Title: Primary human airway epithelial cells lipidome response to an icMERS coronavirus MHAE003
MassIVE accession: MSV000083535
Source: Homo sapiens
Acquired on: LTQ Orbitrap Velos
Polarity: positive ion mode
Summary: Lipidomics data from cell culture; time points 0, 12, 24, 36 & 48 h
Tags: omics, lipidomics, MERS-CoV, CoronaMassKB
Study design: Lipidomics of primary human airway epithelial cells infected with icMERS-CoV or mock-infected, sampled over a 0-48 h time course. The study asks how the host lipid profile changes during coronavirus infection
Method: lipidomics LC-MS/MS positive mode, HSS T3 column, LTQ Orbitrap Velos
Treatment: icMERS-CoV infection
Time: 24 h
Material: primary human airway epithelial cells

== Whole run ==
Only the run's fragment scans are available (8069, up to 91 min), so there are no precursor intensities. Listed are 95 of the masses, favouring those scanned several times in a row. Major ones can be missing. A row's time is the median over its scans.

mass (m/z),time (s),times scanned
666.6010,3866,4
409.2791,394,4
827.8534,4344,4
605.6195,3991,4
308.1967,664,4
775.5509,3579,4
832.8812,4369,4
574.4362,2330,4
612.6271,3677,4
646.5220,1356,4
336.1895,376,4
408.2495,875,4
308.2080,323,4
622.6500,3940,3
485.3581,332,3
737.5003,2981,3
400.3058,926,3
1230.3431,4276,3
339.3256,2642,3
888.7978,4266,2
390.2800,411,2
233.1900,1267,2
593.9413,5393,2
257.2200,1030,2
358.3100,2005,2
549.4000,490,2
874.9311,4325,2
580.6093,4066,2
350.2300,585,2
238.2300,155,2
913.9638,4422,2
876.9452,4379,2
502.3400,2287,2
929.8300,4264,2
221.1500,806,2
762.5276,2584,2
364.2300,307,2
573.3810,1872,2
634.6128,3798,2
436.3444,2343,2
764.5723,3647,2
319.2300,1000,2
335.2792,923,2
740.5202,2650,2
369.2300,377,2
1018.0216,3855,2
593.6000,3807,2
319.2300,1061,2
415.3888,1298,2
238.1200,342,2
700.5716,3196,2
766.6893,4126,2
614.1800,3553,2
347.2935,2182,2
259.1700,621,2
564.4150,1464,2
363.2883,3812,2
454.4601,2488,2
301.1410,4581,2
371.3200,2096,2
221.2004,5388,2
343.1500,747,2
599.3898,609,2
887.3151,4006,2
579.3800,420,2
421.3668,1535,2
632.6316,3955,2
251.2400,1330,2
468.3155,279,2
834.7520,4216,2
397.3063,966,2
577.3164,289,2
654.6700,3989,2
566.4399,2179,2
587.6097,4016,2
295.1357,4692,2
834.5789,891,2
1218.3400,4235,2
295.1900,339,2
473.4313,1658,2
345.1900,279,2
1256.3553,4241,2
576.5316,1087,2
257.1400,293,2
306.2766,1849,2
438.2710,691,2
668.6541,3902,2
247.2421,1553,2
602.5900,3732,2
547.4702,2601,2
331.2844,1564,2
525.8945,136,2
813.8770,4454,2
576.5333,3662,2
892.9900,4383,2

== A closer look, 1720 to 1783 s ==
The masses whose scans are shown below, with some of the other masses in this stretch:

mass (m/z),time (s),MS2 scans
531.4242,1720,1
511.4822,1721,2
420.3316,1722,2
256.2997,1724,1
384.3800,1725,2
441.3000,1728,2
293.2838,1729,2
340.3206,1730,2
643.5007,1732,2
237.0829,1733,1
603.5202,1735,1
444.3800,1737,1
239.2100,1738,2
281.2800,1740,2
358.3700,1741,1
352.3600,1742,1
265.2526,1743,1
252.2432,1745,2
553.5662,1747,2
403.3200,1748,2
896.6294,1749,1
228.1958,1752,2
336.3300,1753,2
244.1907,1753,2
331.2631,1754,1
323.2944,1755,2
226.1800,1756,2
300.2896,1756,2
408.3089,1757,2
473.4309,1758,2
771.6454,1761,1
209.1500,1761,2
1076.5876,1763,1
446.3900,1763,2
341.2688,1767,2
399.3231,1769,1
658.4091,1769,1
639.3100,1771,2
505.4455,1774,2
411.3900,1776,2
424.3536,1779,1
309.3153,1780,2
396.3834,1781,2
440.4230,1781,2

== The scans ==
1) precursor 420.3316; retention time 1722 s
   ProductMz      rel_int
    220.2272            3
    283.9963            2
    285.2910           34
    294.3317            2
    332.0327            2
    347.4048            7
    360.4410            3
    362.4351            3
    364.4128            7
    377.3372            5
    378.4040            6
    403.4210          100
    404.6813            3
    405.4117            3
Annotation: Ion formula probably C22H46NO6+. This scan alone may not settle the call.

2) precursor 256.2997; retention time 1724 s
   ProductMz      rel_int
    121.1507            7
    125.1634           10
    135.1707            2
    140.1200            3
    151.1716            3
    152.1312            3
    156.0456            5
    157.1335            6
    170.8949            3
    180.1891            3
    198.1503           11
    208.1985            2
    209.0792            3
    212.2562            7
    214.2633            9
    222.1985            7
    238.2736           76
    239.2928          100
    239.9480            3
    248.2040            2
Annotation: Ion formula probably C17H38N+. Much of the strong signal is not assigned to this ion.

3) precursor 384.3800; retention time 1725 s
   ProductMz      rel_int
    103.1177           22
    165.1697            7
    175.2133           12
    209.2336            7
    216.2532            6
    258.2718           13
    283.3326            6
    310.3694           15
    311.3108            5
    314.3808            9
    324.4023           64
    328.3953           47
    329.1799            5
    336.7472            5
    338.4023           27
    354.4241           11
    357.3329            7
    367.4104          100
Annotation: Ion formula probably C24H50NO2+. This scan alone may not settle the call. Much of the strong signal is not assigned to this ion.

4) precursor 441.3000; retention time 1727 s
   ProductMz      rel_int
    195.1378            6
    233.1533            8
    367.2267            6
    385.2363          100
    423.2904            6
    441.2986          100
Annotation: The ion is best explained as C28H41O4+.
Peak formulas, by exact mass:
- 441.2986 = C28H41O4+ precursor
- 423.2904 = C28H39O3+ (loss of H2O)
- 385.2363 = C24H33O4+ (loss of C4H8)
- 367.2267 = C24H31O3+ (loss of C4H10O)
- 233.1533 = C15H21O2+
- 195.1378 = C12H19O2+

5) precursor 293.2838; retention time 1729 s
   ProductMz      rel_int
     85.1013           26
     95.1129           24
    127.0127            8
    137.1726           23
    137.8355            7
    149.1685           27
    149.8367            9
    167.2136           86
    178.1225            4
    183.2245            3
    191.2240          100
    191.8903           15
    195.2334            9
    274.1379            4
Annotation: The ion is C20H37O+. This scan alone may not settle the call. Much of the strong signal is not assigned to this ion.

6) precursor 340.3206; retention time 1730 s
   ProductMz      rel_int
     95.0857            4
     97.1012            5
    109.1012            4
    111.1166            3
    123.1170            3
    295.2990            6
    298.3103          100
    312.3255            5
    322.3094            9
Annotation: The ion is C21H42NO2+. Estimated probability 1.00.
Peak formulas, by exact mass:
- 322.3094 = C21H40NO+ (loss of H2O)
- 312.3255 = C20H42NO+ (loss of CO)
- 298.3103 = C19H40NO+ (loss of C2H2O)
- 295.2990 = C20H39O+ (loss of CH3NO)
- 97.1012 = C7H13+
- 95.0857 = C7H11+

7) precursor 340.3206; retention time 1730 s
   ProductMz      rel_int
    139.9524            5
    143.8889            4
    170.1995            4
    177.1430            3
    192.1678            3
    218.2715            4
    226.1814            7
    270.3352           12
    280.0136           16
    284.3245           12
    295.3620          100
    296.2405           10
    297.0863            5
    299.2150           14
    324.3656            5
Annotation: The ion is C21H42NO2+. This scan alone may not settle the call. Much of the strong signal is not assigned to this ion.

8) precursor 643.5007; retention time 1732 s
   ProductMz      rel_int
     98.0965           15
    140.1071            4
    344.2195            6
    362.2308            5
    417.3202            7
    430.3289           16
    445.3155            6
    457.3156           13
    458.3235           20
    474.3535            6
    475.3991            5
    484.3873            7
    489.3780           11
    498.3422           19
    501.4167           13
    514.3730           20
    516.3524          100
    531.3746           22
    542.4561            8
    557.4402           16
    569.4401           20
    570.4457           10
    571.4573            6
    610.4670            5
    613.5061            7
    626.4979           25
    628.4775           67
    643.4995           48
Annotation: Reads as inorganic or metal-containing ion. This scan alone may not settle the call. Estimated probability 0.78.

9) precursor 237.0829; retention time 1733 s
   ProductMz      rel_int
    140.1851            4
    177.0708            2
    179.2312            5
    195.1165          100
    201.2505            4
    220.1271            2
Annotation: Reads as inorganic or metal-containing ion. This scan alone may not settle the call. Estimated probability 0.91.

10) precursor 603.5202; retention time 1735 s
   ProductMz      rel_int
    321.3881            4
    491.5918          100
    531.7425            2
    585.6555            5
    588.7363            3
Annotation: Reads as inorganic or metal-containing ion. This scan alone may not settle the call. Estimated probability 0.78.

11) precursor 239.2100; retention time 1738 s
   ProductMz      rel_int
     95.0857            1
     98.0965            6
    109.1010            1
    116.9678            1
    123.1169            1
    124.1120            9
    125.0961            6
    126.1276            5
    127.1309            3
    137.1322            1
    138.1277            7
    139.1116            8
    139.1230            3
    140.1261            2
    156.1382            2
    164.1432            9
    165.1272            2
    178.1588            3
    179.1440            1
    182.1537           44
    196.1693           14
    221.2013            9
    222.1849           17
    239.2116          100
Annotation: Likely formula C14H26N2O ([M+H]+, ion C14H27N2O+). Estimated probability 0.71.
Peak formulas, by exact mass:
- 239.2116 = C14H27N2O+ precursor
- 222.1849 = C14H24NO+ (loss of NH3)
- 221.2013 = C14H25N2+ (loss of H2O)
- 196.1693 = C12H22NO+ (loss of C2H5N)
- 182.1537 = C11H20NO+ (loss of C3H7N)
- 178.1588 = C12H20N+ (loss of C2H7NO)
- 165.1272 = C11H17O+ (loss of C3H10N2)
- 164.1432 = C11H18N+ (loss of C3H9NO)
- 139.1230 = C8H15N2+
- 139.1116 = C9H15O+
- 138.1277 = C9H16N+
- 126.1276 = C8H16N+
- 125.0961 = C8H13O+
- 124.1120 = C8H14N+
- 98.0965 = C6H12N+

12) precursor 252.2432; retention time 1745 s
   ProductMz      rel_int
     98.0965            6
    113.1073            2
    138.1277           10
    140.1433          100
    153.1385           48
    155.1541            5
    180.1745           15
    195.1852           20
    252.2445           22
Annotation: Likely formula C15H29N3 ([M+H]+, ion C15H30N3+). Estimated probability 0.98.
Peak formulas, by exact mass:
- 252.2445 = C15H30N3+ precursor
- 195.1852 = C12H23N2+ (loss of C3H7N)
- 180.1745 = C12H22N+ (loss of C3H8N2)
- 155.1541 = C9H19N2+ (loss of C6H11N)
- 153.1385 = C9H17N2+ (loss of C6H13N)
- 140.1433 = C9H18N+
- 138.1277 = C9H16N+
- 98.0965 = C6H12N+

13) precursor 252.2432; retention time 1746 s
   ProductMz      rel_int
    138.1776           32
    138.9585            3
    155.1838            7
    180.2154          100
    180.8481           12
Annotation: The ion is C15H30N3+. This scan alone may not settle the call. Much of the strong signal is not assigned to this ion.

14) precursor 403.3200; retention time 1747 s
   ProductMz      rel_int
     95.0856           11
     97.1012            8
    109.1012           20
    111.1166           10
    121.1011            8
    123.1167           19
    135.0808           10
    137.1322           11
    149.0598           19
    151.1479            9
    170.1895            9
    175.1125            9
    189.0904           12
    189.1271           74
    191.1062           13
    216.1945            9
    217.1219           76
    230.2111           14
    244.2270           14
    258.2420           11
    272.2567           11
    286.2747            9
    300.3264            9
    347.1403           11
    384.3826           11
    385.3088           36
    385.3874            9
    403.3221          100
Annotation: Ion formula probably C26H43O3+. Estimated probability 0.81.
Peak formulas, by exact mass:
- 403.3221 = C26H43O3+ precursor
- 385.3088 = C26H41O2+ (loss of H2O)
- 217.1219 = C14H17O2+
- 191.1062 = C12H15O2+
- 189.1271 = C13H17O+
- 189.0904 = C12H13O2+
- 175.1125 = C12H15O+
- 151.1479 = C11H19+
- 149.0598 = C9H9O2+
- 137.1322 = C10H17+
- 135.0808 = C9H11O+
- 123.1167 = C9H15+
- 121.1011 = C9H13+
- 111.1166 = C8H15+
- 109.1012 = C8H13+
- 97.1012 = C7H13+
- 95.0856 = C7H11+

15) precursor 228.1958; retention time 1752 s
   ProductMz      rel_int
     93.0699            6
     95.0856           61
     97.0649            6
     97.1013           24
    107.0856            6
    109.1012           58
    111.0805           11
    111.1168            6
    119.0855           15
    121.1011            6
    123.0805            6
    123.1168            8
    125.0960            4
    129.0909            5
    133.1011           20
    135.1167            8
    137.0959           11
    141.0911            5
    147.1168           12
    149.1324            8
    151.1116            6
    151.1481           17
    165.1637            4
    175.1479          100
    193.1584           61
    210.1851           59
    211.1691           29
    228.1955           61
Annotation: The ion is C13H26NO2+. Estimated probability 1.00. Likely class: Fatty Acyls.
Peak formulas, by exact mass:
- 228.1955 = C13H26NO2+ precursor
- 211.1691 = C13H23O2+ (loss of NH3)
- 210.1851 = C13H24NO+ (loss of H2O)
- 193.1584 = C13H21O+ (loss of H2O + NH3)
- 175.1479 = C13H19+ (loss of 2 H2O + NH3)
- 165.1637 = C12H21+ (loss of CH5NO2)
- 151.1481 = C11H19+ (loss of C2H7NO2)
- 151.1116 = C10H15O+
- 149.1324 = C11H17+
- 147.1168 = C11H15+
- 141.0911 = C8H13O2+ (loss of C5H13N)
- 135.1167 = C10H15+
- 133.1011 = C10H13+
- 129.0909 = C7H13O2+ (loss of C6H13N)
- 125.0960 = C8H13O+
- 123.1168 = C9H15+
- 123.0805 = C8H11O+
- 121.1011 = C9H13+
- 119.0855 = C9H11+
- 111.1168 = C8H15+
- 111.0805 = C7H11O+
- 109.1012 = C8H13+
- 107.0856 = C8H11+
- 97.1013 = C7H13+
- 97.0649 = C6H9O+
- 95.0856 = C7H11+
- 93.0699 = C7H9+

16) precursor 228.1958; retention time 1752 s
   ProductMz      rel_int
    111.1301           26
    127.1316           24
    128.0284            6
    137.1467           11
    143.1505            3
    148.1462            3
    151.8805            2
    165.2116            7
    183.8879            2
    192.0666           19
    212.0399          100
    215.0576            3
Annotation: The ion is C13H26NO2+. Much of the strong signal is not assigned to this ion.

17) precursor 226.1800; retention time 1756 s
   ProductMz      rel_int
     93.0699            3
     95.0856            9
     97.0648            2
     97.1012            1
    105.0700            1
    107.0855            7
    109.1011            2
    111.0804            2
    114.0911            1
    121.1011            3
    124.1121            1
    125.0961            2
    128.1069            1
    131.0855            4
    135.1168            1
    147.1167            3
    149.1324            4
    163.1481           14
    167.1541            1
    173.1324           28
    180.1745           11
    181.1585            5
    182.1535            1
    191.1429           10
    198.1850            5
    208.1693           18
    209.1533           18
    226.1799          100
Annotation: The ion is C13H24NO2+. Estimated probability 1.00.
Peak formulas, by exact mass:
- 226.1799 = C13H24NO2+ precursor
- 209.1533 = C13H21O2+ (loss of NH3)
- 208.1693 = C13H22NO+ (loss of H2O)
- 198.1850 = C12H24NO+ (loss of CO)
- 191.1429 = C13H19O+ (loss of H2O + NH3)
- 181.1585 = C12H21O+ (loss of CH3NO)
- 180.1745 = C12H22N+ (loss of CH2O2)
- 173.1324 = C13H17+ (loss of 2 H2O + NH3)
- 163.1481 = C12H19+ (loss of CH5NO2)
- 149.1324 = C11H17+ (loss of C2H7NO2)
- 147.1167 = C11H15+
- 135.1168 = C10H15+ (loss of C3H9NO2)
- 131.0855 = C10H11+
- 128.1069 = C7H14NO+ (loss of C6H10O)
- 125.0961 = C8H13O+
- 124.1121 = C8H14N+
- 121.1011 = C9H13+
- 114.0911 = C6H12NO+
- 111.0804 = C7H11O+
- 109.1011 = C8H13+
- 107.0855 = C8H11+
- 97.1012 = C7H13+
- 97.0648 = C6H9O+
- 95.0856 = C7H11+
- 93.0699 = C7H9+

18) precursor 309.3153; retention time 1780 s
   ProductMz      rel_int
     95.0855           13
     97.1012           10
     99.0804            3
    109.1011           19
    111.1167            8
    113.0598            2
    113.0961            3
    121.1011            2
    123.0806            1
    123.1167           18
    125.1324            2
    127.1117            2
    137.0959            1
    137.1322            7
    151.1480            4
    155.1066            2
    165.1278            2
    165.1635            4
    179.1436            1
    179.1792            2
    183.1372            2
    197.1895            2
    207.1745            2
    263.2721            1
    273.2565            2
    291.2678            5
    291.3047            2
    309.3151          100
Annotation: The ion is C21H41O+. Estimated probability 1.00.
Peak formulas, by exact mass:
- 309.3151 = C21H41O+ precursor
- 291.3047 = C21H39+ (loss of H2O)
- 263.2721 = C19H35+ (loss of C2H6O)
- 197.1895 = C13H25O+
- 179.1792 = C13H23+
- 165.1635 = C12H21+
- 151.1480 = C11H19+
- 137.1322 = C10H17+
- 127.1117 = C8H15O+
- 125.1324 = C9H17+
- 123.1167 = C9H15+
- 121.1011 = C9H13+
- 113.0961 = C7H13O+
- 111.1167 = C8H15+
- 109.1011 = C8H13+
- 99.0804 = C6H11O+
- 97.1012 = C7H13+
- 95.0855 = C7H11+

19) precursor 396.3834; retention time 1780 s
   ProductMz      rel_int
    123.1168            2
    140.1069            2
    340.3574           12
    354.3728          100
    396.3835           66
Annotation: The ion is C25H50NO2+. Estimated probability 0.98.
Peak formulas, by exact mass:
- 396.3835 = C25H50NO2+ precursor
- 354.3728 = C23H48NO+ (loss of C2H2O)
- 340.3574 = C22H46NO+ (loss of C3H4O)

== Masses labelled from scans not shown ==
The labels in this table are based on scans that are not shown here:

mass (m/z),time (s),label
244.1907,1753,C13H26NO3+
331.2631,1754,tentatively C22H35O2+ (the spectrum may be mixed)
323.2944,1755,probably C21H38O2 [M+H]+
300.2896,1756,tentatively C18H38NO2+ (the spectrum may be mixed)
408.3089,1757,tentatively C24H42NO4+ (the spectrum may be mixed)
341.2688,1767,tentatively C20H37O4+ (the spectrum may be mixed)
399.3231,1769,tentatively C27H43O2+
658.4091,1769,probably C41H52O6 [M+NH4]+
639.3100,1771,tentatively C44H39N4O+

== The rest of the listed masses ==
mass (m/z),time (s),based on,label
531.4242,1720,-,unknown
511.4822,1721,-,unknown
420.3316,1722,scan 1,tentatively C22H46NO6+
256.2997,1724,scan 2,tentatively C17H38N+ (the spectrum may be mixed)
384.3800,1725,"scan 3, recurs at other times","tentatively C24H50NO2+ (the spectrum may be mixed) (perhaps background, or a peak's tail)"
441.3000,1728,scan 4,C28H41O4+
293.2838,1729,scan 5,probably C20H37O+ (the spectrum may be mixed)
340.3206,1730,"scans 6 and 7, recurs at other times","C21H42NO2+ (perhaps background, or a peak's tail)"
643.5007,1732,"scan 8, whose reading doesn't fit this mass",unknown
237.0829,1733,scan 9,probably an inorganic or metal-containing ion
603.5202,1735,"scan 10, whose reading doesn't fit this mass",unknown
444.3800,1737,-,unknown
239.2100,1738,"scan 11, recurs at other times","probably C14H26N2O [M+H]+ (perhaps background, or a peak's tail)"
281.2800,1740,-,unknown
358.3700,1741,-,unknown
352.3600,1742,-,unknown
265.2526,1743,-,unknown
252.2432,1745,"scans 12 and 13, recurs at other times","probably C15H29N3 [M+H]+ (perhaps background, or a peak's tail)"
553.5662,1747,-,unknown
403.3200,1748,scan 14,tentatively C26H43O3+
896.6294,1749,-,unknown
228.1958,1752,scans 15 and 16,C13H26NO2+
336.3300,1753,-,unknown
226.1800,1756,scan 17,C13H24NO2+
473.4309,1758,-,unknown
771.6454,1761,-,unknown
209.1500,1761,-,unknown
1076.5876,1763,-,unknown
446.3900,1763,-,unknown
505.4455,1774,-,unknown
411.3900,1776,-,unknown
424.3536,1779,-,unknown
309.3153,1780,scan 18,C21H41O+
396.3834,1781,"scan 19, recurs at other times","C25H50NO2+ (perhaps background, or a peak's tail)"
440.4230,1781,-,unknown